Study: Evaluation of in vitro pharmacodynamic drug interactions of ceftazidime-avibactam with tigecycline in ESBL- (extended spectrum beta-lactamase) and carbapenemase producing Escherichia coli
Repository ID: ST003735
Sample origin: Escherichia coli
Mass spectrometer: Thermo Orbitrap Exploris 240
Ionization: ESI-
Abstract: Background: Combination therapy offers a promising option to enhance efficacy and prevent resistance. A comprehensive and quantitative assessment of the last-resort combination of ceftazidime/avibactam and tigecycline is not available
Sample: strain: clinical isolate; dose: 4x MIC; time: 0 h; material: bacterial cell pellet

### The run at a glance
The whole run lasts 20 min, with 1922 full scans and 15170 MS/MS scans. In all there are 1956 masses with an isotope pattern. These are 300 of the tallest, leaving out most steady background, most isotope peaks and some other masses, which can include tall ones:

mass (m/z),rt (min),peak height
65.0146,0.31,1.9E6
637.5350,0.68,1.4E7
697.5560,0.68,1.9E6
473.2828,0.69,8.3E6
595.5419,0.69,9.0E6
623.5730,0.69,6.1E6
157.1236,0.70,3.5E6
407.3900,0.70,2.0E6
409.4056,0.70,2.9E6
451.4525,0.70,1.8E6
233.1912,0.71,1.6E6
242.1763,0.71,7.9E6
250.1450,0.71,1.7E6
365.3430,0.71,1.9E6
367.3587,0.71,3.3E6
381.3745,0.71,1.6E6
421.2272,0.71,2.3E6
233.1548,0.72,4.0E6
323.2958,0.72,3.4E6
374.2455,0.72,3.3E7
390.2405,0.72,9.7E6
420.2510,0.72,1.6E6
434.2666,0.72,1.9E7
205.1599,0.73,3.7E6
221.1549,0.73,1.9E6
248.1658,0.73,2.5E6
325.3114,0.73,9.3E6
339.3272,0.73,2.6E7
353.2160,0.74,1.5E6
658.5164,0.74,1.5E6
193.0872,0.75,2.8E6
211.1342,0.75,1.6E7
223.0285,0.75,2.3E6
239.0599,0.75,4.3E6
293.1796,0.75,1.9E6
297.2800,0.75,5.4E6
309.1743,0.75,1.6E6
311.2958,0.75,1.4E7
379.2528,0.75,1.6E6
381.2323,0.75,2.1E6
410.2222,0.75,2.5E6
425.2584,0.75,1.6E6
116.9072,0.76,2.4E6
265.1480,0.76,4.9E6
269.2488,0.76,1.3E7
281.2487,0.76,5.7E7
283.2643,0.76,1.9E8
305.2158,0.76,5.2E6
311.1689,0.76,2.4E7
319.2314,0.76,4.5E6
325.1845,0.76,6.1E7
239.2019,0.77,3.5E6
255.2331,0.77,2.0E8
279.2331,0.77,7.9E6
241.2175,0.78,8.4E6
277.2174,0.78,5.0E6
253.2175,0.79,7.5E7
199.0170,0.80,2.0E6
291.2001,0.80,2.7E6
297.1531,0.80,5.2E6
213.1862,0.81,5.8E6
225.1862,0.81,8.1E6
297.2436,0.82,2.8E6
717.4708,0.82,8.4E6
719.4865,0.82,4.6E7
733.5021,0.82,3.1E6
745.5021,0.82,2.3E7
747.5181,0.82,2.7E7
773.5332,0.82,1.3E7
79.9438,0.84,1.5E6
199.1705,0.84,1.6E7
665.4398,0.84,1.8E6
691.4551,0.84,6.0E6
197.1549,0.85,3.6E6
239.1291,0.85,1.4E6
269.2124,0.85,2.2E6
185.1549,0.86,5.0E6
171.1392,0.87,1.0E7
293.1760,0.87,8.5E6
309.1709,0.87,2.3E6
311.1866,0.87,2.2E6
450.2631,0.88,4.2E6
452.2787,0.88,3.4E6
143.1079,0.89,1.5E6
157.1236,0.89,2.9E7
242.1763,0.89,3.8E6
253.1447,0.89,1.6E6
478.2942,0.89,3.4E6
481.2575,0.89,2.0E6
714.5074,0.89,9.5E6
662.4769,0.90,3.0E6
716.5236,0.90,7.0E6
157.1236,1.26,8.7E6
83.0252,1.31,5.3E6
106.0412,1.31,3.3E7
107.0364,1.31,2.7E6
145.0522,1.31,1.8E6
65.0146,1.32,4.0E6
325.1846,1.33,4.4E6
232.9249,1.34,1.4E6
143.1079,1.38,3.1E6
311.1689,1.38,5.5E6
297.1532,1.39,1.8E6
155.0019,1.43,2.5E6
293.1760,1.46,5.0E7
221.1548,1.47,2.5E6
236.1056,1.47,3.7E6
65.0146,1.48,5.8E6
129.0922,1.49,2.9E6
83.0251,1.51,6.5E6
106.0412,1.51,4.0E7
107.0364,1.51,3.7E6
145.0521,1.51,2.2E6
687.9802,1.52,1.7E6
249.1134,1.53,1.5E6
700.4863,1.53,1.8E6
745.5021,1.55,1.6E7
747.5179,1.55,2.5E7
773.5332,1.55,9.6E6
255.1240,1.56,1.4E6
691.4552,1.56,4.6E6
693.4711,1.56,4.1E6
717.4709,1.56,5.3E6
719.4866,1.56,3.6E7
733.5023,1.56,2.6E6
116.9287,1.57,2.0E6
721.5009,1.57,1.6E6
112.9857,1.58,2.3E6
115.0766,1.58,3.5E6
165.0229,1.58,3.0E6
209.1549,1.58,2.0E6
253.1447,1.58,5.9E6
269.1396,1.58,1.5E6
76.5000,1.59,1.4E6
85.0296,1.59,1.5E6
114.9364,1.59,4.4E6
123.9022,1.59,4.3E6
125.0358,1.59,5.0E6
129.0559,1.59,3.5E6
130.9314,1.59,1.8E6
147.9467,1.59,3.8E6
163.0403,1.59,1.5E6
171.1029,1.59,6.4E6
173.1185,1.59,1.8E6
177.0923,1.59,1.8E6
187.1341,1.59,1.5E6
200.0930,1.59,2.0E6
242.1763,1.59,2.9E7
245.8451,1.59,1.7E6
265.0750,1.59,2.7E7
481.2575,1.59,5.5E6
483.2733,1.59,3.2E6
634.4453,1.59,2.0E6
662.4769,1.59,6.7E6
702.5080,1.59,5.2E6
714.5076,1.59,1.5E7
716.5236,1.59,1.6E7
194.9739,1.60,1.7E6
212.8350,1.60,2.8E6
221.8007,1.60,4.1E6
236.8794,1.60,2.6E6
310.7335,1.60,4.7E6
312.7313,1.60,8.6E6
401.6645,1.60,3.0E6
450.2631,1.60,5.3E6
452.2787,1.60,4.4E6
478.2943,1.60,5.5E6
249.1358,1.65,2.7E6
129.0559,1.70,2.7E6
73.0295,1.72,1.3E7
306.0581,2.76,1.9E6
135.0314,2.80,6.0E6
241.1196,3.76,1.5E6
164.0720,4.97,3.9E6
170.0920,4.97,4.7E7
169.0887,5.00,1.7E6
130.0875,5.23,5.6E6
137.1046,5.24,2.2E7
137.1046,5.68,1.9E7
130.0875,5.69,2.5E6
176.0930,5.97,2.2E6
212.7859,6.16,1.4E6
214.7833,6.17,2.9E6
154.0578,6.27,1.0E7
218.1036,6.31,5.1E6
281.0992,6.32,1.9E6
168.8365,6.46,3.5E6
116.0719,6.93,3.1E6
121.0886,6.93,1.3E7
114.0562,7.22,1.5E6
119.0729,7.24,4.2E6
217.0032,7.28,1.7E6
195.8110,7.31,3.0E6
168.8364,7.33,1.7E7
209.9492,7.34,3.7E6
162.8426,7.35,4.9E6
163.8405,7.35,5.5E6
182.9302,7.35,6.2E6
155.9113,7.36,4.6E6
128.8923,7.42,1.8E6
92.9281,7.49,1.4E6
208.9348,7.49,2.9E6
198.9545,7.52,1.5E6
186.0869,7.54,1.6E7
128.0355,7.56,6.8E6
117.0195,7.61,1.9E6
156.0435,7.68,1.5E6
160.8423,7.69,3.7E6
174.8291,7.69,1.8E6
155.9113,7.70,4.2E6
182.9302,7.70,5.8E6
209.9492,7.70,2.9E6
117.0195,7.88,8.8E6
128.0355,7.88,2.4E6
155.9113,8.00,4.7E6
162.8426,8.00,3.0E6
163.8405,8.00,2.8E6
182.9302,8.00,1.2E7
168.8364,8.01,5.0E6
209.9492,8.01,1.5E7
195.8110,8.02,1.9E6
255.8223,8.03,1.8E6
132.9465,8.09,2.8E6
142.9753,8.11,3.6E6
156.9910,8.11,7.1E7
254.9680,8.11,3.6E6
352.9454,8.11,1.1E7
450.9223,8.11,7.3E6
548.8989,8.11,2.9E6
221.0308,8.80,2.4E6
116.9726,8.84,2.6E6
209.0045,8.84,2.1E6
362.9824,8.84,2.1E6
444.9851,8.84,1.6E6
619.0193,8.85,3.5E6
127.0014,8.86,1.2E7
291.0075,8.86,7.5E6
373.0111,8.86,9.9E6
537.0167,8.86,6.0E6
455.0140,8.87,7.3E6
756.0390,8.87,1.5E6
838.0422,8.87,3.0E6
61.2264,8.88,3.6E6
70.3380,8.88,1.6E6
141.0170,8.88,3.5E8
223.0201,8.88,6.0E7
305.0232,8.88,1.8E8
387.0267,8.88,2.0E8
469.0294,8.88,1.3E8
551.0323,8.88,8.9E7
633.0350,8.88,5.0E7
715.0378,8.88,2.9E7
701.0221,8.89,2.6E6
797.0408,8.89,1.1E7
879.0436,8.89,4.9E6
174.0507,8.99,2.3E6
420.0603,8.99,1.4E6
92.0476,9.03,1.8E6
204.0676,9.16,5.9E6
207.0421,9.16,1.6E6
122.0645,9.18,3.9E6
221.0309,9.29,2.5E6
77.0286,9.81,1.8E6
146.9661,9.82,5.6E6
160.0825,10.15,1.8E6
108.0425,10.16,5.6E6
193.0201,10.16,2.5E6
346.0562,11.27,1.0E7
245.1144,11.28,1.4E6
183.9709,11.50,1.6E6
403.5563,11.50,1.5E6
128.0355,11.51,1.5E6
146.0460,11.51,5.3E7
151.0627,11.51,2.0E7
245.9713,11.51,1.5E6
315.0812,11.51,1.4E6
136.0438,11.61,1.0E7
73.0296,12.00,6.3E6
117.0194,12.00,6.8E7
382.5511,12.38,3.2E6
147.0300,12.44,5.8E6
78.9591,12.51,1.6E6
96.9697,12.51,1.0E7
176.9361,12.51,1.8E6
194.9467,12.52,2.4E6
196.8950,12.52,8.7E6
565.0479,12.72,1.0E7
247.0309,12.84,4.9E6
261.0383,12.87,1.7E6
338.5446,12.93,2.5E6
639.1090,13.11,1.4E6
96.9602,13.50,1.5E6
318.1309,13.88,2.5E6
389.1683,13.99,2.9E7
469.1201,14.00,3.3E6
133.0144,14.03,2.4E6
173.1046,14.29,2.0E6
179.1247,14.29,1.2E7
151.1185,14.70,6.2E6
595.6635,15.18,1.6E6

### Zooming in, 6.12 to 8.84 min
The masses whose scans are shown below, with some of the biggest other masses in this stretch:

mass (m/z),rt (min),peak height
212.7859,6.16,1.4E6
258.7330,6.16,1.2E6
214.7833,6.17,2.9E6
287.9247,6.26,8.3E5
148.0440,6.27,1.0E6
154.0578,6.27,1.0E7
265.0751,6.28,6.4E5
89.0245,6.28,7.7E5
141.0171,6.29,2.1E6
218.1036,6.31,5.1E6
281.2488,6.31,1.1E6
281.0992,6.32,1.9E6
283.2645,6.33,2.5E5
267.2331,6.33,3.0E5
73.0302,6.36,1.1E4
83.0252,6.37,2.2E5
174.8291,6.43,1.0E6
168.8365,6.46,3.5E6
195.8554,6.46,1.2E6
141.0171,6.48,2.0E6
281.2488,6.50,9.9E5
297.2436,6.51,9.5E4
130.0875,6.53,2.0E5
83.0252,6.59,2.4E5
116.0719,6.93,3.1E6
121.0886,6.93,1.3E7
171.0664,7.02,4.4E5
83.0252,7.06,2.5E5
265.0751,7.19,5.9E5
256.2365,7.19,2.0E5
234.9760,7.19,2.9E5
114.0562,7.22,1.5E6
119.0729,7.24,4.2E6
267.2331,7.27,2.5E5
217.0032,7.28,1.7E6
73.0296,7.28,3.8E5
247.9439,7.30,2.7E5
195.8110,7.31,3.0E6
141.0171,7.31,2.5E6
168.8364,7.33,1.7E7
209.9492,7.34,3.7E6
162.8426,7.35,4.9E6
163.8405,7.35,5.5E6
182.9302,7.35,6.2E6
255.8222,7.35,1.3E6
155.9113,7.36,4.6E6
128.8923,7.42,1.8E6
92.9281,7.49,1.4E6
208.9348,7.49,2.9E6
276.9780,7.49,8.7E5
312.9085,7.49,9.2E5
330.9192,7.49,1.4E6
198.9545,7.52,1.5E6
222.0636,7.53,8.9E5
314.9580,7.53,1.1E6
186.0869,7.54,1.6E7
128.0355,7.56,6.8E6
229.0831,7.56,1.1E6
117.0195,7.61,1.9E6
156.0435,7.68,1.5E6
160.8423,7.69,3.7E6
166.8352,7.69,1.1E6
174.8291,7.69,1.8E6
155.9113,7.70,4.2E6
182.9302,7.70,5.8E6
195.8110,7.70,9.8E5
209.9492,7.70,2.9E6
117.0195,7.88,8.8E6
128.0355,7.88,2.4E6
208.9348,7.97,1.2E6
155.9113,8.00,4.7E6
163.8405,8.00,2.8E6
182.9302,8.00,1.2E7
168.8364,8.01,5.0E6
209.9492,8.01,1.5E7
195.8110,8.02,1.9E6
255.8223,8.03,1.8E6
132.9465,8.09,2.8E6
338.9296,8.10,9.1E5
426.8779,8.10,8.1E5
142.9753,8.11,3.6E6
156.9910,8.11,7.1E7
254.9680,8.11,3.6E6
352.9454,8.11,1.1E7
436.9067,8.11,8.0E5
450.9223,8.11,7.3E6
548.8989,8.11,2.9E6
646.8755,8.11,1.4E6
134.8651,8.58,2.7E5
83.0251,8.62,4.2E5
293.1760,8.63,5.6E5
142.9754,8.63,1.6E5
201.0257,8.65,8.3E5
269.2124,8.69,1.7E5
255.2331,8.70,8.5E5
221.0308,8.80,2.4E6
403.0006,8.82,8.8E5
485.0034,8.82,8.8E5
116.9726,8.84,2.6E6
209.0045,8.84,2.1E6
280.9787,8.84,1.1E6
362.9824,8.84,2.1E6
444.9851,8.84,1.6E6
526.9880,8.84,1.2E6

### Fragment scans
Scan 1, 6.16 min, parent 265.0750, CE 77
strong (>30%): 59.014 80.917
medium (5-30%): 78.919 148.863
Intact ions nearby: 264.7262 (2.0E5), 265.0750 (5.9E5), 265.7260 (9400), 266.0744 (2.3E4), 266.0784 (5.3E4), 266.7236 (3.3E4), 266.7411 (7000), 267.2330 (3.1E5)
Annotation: Tentative composition C10H17O6S-. This scan alone may not settle the call. Some main peaks are unassigned, so the spectrum may be mixed.

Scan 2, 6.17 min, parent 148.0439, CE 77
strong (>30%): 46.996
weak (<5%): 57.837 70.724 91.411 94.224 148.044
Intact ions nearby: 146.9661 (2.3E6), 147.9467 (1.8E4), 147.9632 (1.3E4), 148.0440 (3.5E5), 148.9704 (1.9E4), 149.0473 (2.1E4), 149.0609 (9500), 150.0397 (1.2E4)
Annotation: [M-H]- of C5H11NO2S; a weak lead is Methionine, CSCCC(N)C(=O)O or something close to it. This scan alone may not settle the call.
Structure candidates for C5H11NO2S [M-H]-, most likely first:
- 0.43 Methionine, CSCCC(N)C(=O)O
- 0.57 something else
Peak formulas, by exact mass:
- 46.996 = CH3S-
- 148.044 = C5H10NO2S- precursor

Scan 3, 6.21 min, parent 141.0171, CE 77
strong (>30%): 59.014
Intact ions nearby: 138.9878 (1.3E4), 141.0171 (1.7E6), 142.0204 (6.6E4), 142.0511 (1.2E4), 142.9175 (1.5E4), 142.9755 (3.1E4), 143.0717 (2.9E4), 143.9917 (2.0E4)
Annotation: Tentative composition C4H6NaO4-. Another ion of the same compound would help confirm this.
Peak formulas, by exact mass:
- 59.014 = C2H3O2- (loss of C2H3NaO2)

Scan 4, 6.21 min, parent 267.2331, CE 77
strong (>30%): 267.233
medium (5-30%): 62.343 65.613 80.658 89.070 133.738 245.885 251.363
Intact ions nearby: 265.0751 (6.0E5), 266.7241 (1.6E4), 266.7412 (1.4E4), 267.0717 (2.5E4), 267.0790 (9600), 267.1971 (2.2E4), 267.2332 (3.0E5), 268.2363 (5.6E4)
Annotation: Tentative composition C17H31O2-. This scan alone may not settle the call.

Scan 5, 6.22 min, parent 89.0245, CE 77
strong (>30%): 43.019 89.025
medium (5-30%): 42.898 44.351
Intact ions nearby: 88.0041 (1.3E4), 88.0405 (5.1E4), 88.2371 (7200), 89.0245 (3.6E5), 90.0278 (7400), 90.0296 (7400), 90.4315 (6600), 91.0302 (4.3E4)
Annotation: Ion formula C3H5O3-; adduct and structure open. This scan alone may not settle the call.
Peak formulas, by exact mass:
- 43.019 = C2H3O- (loss of CH2O2)
- 89.025 = C3H5O3- precursor

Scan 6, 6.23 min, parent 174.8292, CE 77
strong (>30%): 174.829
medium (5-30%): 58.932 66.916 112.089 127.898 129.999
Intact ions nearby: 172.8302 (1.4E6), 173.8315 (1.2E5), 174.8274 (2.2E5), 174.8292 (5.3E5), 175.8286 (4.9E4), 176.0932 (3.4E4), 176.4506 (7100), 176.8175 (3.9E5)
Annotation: Reads as inorganic or metal-containing ion.

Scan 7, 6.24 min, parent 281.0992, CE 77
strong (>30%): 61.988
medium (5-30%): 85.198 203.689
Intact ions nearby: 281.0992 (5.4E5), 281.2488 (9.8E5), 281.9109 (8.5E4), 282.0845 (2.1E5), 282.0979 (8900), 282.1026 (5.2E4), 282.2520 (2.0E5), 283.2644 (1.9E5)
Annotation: Tentative composition C9H17N2O8-. This scan alone may not settle the call. The spectrum may be mixed.

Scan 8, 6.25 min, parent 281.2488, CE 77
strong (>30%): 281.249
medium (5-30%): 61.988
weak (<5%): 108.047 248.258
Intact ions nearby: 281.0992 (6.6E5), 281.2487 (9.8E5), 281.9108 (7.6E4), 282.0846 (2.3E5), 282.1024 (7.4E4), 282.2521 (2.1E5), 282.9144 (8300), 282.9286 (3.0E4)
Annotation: Tentative composition C18H33O2-.

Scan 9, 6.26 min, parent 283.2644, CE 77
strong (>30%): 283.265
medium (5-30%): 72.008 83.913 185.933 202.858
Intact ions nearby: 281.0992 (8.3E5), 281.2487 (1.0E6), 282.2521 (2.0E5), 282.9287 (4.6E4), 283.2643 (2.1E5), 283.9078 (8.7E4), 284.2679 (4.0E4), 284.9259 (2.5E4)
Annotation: Ion formula C18H35O2-; adduct and structure open.

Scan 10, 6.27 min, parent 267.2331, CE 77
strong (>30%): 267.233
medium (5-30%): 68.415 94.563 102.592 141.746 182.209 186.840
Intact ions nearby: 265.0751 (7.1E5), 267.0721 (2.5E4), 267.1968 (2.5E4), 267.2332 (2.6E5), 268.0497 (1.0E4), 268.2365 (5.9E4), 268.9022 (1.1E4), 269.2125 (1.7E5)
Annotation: Tentative composition C17H31O2-. This scan alone may not settle the call.

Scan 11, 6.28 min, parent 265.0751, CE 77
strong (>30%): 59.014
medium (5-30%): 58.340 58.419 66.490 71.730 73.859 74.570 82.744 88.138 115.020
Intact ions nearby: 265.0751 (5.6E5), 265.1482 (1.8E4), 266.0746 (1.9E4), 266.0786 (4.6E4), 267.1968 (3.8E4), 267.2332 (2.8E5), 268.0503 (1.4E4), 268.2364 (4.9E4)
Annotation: Tentative composition C10H17O6S-. This scan alone may not settle the call. Some main peaks are unassigned, so the spectrum may be mixed.

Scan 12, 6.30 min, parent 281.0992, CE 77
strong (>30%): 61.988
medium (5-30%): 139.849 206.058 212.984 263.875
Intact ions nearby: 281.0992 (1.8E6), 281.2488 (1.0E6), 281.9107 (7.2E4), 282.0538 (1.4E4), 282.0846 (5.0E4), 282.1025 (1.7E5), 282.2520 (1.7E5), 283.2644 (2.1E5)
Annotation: Tentative composition C9H17N2O8-.

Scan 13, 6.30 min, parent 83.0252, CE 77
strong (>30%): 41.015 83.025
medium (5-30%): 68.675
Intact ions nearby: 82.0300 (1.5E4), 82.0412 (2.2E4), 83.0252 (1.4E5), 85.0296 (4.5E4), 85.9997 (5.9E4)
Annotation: Likely formula C3H4N2O ([M-H]-, ion C3H3N2O-). This scan alone may not settle the call.

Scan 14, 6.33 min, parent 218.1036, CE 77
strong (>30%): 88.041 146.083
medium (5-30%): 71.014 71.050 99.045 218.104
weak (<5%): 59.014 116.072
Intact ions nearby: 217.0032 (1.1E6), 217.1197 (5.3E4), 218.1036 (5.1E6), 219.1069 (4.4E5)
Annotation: Level 2: pantothenic acid | C9H17NO5 | [M-H]- | CC(C)(CO)C(O)C(=O)NCCC(=O)O.
Peak formulas, by exact mass:
- 59.014 = C2H3O2- acetate or sugar cross-ring ion
- 71.014 = C3H3O2-
- 71.050 = C4H7O-
- 88.041 = C3H6NO2-
- 99.045 = C5H7O2-
- 116.072 = C5H10NO2-
- 146.083 = C6H12NO3- (loss of C3H4O2)
- 218.104 = C9H16NO5- precursor

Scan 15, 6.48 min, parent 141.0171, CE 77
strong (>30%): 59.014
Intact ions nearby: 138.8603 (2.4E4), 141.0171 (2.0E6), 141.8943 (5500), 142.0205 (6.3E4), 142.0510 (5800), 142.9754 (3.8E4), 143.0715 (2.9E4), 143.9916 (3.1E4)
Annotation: Tentative composition C4H6NaO4-. Another ion of the same compound would help confirm this.
Peak formulas, by exact mass:
- 59.014 = C2H3O2- (loss of C2H3NaO2)

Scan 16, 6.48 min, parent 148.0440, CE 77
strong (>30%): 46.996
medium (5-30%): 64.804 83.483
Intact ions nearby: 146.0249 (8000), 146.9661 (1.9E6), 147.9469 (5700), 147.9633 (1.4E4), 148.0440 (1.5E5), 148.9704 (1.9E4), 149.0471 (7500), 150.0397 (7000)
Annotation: [M-H]- of C5H11NO2S; best candidate, uncertain: Methionine, CSCCC(N)C(=O)O. This scan alone may not settle the call.
Structure candidates for C5H11NO2S [M-H]-, most likely first:
- 0.55 Methionine, CSCCC(N)C(=O)O
- 0.03 5-Mercapto-norvaline, NC(CCCS)C(=O)O
- 0.42 something else
Peak formulas, by exact mass:
- 46.996 = CH3S-

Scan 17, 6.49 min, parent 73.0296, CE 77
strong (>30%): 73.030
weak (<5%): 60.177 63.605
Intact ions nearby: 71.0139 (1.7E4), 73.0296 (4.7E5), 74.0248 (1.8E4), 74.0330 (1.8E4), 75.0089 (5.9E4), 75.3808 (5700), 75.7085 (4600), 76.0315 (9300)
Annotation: Ion formula C3H5O2-; adduct and structure open. This scan alone may not settle the call.

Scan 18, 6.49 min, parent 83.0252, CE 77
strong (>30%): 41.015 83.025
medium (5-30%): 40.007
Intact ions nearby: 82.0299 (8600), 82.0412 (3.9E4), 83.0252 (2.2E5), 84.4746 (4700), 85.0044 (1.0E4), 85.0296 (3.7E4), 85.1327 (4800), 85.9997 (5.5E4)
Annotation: Likely formula C3H4N2O ([M-H]-, ion C3H3N2O-).
Structure candidates for C3H4N2O [M-H]-, most likely first:
- 0.45 N-cyanoacetamide, CC(=O)NC#N
- 0.55 something else

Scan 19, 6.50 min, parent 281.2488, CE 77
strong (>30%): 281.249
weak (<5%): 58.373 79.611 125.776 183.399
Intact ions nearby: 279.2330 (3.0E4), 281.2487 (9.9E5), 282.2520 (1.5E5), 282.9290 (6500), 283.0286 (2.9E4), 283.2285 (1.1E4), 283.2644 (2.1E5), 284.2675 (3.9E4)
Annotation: Ion formula C18H33O2-; adduct and structure open. This scan alone may not settle the call.

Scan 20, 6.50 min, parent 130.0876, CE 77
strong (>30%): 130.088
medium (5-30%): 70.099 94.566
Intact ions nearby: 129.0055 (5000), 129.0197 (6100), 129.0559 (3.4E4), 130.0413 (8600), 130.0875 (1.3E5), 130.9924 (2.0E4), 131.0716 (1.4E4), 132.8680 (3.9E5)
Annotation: Ion formula C6H12NO2-; adduct and structure open. This scan alone may not settle the call.

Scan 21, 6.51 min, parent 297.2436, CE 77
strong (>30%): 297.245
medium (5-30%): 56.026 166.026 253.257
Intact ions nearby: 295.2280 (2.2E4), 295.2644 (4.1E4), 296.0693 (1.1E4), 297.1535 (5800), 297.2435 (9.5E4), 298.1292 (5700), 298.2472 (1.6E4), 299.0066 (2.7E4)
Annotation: Likely formula C18H34O3 ([M-H]-, ion C18H33O3-).

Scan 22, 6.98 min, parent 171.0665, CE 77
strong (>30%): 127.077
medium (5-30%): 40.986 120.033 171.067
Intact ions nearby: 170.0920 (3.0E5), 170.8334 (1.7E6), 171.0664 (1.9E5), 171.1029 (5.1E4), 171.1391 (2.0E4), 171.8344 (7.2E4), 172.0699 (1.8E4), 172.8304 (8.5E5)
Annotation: Likely formula C8H12O4 ([M-H]-, ion C8H11O4-).
Structure candidates for C8H12O4 [M-H]-, most likely first:
- 0.30 1,4-Cyclohexanedicarboxylic acid, O=C(O)C1CCC(C(=O)O)CC1
- 0.70 something else
Peak formulas, by exact mass:
- 127.077 = C7H11O2- (loss of CO2)
- 171.067 = C8H11O4- precursor

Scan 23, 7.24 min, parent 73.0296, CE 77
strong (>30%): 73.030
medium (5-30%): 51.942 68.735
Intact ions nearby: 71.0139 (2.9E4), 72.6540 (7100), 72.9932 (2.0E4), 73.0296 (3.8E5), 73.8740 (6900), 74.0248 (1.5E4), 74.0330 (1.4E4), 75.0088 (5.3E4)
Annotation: Tentative composition C3H5O2-. This scan alone may not settle the call.

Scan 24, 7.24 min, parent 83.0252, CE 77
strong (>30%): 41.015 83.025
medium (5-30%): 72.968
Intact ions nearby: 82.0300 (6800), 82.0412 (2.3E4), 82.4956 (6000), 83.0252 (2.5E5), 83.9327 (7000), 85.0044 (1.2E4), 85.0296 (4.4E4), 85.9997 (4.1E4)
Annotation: Likely formula C3H4N2O ([M-H]-, ion C3H3N2O-). This scan alone may not settle the call.
Structure candidates for C3H4N2O [M-H]-, most likely first:
- 0.19 N-cyanoacetamide, CC(=O)NC#N
- 0.81 something else

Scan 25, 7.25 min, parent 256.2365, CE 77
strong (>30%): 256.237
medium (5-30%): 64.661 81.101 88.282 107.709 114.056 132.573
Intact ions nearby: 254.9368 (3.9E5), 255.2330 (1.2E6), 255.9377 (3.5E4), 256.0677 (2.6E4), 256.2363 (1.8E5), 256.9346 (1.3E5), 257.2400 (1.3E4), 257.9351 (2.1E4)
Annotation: Tentative composition C16H31O2-. The selected precursor is its M+1 isotope peak.

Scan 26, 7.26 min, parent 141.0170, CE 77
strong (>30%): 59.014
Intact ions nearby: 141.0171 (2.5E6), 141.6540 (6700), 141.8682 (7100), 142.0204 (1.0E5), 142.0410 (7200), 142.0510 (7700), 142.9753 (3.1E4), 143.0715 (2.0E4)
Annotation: Likely salt cluster ion: C4H6O4Na-. This scan alone may not settle the call.

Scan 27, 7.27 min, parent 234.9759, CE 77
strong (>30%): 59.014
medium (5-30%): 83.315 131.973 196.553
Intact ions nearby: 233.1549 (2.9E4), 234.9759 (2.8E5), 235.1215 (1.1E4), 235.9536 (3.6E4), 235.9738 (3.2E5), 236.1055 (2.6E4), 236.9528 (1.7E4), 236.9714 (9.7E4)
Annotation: Reads as inorganic or metal-containing ion. This scan alone may not settle the call.

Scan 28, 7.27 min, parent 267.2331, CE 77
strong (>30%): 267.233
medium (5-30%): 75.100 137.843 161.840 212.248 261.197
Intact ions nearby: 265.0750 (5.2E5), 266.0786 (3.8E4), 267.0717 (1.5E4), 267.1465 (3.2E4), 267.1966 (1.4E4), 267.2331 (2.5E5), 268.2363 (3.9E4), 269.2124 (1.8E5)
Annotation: Tentative composition C17H31O2-.

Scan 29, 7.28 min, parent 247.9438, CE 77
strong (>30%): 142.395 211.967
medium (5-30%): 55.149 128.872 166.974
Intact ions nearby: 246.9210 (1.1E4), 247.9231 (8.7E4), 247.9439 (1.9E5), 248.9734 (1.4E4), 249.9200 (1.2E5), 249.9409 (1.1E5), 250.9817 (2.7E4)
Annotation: Reads as inorganic or metal-containing ion.

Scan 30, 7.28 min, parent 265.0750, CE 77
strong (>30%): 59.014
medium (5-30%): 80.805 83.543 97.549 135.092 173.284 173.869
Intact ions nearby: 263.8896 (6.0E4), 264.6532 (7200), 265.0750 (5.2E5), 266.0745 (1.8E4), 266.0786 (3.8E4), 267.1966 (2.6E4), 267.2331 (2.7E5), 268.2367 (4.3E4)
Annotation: Likely formula C10H18O6S ([M-H]-, ion C10H17O6S-). This scan alone may not settle the call.
Peak formulas, by exact mass:
- 59.014 = C2H3O2-

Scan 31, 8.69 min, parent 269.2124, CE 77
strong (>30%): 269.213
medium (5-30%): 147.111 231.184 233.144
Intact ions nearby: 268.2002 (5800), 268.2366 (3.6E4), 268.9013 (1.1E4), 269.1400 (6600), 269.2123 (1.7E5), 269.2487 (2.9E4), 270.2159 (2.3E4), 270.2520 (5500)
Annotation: Tentative composition C16H29O3-. This scan alone may not settle the call.

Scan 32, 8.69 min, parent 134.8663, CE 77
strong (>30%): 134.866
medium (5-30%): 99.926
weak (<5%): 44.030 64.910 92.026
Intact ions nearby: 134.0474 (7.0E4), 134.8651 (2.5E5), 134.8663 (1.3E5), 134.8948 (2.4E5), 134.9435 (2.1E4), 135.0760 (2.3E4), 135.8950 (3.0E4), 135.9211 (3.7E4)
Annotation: Reads as inorganic or metal-containing ion. The spectrum may be mixed.

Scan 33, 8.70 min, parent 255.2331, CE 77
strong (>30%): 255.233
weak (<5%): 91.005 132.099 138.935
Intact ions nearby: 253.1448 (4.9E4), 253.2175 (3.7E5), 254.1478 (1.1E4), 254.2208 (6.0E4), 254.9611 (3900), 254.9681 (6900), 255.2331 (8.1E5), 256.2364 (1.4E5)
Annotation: Tentative composition C16H31O2-.

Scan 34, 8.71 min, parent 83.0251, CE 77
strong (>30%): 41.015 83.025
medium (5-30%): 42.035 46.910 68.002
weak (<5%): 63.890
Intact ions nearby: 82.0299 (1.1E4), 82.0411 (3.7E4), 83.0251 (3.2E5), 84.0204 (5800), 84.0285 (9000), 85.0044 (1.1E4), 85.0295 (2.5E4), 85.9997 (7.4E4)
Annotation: Likely formula C3H4N2O ([M-H]-, ion C3H3N2O-).
Structure candidates for C3H4N2O [M-H]-, most likely first:
- 0.11 Cyanoacetamide, N#CCC(N)=O
- 0.03 1,3-Dihydroimidazol-2-one, O=c1[nH]cc[nH]1
- 0.86 something else
Peak formulas, by exact mass:
- 68.002 = C2N2O-•
- 83.025 = C3H3N2O- precursor

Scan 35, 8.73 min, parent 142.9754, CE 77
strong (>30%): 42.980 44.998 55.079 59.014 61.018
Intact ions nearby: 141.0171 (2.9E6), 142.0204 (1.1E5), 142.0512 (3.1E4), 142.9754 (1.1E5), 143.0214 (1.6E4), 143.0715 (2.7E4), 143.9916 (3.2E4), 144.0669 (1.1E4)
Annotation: Likely salt cluster ion: C3H4O4K-. This scan alone may not settle the call.

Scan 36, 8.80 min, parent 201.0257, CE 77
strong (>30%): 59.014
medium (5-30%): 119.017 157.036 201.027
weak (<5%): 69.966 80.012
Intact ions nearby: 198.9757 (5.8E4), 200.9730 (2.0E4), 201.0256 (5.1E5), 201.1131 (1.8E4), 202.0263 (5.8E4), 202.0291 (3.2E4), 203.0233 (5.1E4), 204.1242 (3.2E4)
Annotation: Ranked ion formulas (unconfirmed): C5H13O4S2- 0.12.

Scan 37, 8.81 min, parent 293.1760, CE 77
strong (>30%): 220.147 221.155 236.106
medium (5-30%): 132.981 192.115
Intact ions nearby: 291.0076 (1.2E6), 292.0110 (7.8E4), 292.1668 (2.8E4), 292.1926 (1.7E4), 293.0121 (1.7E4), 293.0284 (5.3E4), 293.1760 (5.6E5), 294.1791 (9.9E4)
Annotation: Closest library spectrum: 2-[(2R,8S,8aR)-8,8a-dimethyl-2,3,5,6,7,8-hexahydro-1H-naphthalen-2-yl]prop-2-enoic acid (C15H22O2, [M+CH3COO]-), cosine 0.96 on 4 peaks; too weak to name it. Ranked ion formulas (unconfirmed): C17H25O4- 0.89.

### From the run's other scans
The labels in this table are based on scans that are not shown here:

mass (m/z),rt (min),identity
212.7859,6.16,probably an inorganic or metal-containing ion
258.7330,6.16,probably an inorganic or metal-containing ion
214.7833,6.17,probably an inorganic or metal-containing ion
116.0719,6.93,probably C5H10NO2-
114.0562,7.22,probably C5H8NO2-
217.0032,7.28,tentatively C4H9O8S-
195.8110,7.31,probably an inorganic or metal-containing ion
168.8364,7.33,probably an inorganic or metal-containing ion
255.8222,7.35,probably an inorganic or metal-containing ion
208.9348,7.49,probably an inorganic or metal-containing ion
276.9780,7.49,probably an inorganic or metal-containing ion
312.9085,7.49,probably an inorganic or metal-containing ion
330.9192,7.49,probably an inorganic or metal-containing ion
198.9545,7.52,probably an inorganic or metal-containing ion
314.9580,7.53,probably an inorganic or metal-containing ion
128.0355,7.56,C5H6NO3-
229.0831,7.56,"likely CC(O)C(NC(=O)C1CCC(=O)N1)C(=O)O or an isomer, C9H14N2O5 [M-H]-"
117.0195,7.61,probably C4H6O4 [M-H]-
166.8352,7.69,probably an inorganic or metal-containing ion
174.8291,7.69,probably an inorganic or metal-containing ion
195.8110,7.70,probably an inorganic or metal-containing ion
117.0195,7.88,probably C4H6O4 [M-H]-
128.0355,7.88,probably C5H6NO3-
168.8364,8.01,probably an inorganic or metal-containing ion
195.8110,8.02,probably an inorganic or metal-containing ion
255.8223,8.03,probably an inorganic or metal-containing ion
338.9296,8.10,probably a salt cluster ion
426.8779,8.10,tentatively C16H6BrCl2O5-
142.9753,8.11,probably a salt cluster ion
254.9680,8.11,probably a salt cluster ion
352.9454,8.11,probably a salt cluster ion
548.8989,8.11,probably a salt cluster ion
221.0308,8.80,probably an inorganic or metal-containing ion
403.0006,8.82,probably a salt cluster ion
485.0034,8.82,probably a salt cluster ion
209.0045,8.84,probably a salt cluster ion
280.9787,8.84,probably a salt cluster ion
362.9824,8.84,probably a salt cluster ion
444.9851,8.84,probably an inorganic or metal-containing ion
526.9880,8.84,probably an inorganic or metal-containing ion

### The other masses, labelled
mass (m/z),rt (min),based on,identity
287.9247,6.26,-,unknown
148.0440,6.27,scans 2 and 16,"tentatively Methionine or an isomer, C5H11NO2S [M-H]-"
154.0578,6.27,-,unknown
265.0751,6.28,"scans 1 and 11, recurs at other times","tentatively C10H17O6S- (the spectrum may be mixed) (perhaps background, or a peak's tail)"
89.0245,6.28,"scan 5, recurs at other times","probably C3H5O3- (perhaps background, or a peak's tail)"
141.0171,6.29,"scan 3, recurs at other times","tentatively C4H6NaO4- (perhaps background, or a peak's tail)"
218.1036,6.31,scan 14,"putatively pantothenic acid, C9H17NO5 [M-H]-"
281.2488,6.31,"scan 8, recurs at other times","tentatively C18H33O2- (perhaps background, or a peak's tail)"
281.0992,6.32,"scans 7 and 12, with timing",probably [M+NO3]- of the molecule that gives 218.1036 (putatively pantothenic acid)
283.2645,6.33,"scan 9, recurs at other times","probably C18H35O2- (perhaps background, or a peak's tail)"
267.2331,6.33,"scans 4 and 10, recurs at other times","tentatively C17H31O2- (perhaps background, or a peak's tail)"
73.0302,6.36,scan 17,probably C3H5O2-
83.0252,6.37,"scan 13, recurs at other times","probably C3H4N2O [M-H]- (perhaps background, or a peak's tail)"
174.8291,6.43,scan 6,probably an inorganic or metal-containing ion
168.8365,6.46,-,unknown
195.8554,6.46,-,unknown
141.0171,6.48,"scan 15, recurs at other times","tentatively C4H6NaO4- (perhaps background, or a peak's tail)"
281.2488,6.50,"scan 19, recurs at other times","probably C18H33O2- (perhaps background, or a peak's tail)"
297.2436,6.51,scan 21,probably C18H34O3 [M-H]-
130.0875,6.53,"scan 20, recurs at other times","probably C6H12NO2- (perhaps background, or a peak's tail)"
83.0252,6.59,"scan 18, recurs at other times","probably C3H4N2O [M-H]- (perhaps background, or a peak's tail)"
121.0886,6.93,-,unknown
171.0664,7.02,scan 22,probably C8H12O4 [M-H]-
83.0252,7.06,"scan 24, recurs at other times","probably C3H4N2O [M-H]- (perhaps background, or a peak's tail)"
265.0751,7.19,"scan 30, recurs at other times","probably C10H18O6S [M-H]- (perhaps background, or a peak's tail)"
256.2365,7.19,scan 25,perhaps an isotope peak of C16H31O2-
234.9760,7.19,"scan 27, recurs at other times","probably an inorganic or metal-containing ion (perhaps background, or a peak's tail)"
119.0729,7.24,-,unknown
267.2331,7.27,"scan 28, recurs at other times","tentatively C17H31O2- (perhaps background, or a peak's tail)"
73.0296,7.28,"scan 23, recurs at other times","tentatively C3H5O2- (perhaps background, or a peak's tail)"
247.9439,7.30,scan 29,probably an inorganic or metal-containing ion
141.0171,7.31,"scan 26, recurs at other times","probably a salt cluster ion (perhaps background, or a peak's tail)"
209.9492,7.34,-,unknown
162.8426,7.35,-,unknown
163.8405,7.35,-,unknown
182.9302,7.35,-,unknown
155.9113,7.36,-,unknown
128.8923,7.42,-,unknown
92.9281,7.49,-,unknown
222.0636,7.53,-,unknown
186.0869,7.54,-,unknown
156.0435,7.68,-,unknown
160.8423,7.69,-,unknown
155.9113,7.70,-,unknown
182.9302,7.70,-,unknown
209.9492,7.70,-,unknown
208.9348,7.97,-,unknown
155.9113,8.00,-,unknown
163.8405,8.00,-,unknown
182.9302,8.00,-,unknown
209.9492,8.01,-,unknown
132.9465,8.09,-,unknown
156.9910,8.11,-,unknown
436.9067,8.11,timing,probably [M+HCOO]- of the molecule that gives 426.8779 (tentatively C16H6BrClO5)
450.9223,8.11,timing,probably [M+CH3COO]- of the molecule that gives 426.8779 (tentatively C16H6BrClO5)
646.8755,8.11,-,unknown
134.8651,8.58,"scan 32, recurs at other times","probably an inorganic or metal-containing ion (perhaps background, or a peak's tail)"
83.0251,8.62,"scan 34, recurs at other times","probably C3H4N2O [M-H]- (perhaps background, or a peak's tail)"
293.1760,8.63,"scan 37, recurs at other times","unknown (perhaps background, or a peak's tail)"
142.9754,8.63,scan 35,probably a salt cluster ion
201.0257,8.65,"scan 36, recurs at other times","unknown (perhaps background, or a peak's tail)"
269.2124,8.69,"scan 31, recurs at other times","tentatively C16H29O3- (perhaps background, or a peak's tail)"
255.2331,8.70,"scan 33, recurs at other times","tentatively C16H31O2- (perhaps background, or a peak's tail)"
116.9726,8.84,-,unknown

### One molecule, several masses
- At 6.31 min, 2 masses probably come from one molecule, putatively pantothenic acid (C9H17NO5): 218.1036 [M-H]- and 281.0992 [M+NO3]-.
- At 8.10 min, 3 masses probably come from one molecule, C16H6BrClO5: 426.8779 [M+Cl]-, 436.9067 [M+HCOO]- and 450.9223 [M+CH3COO]-.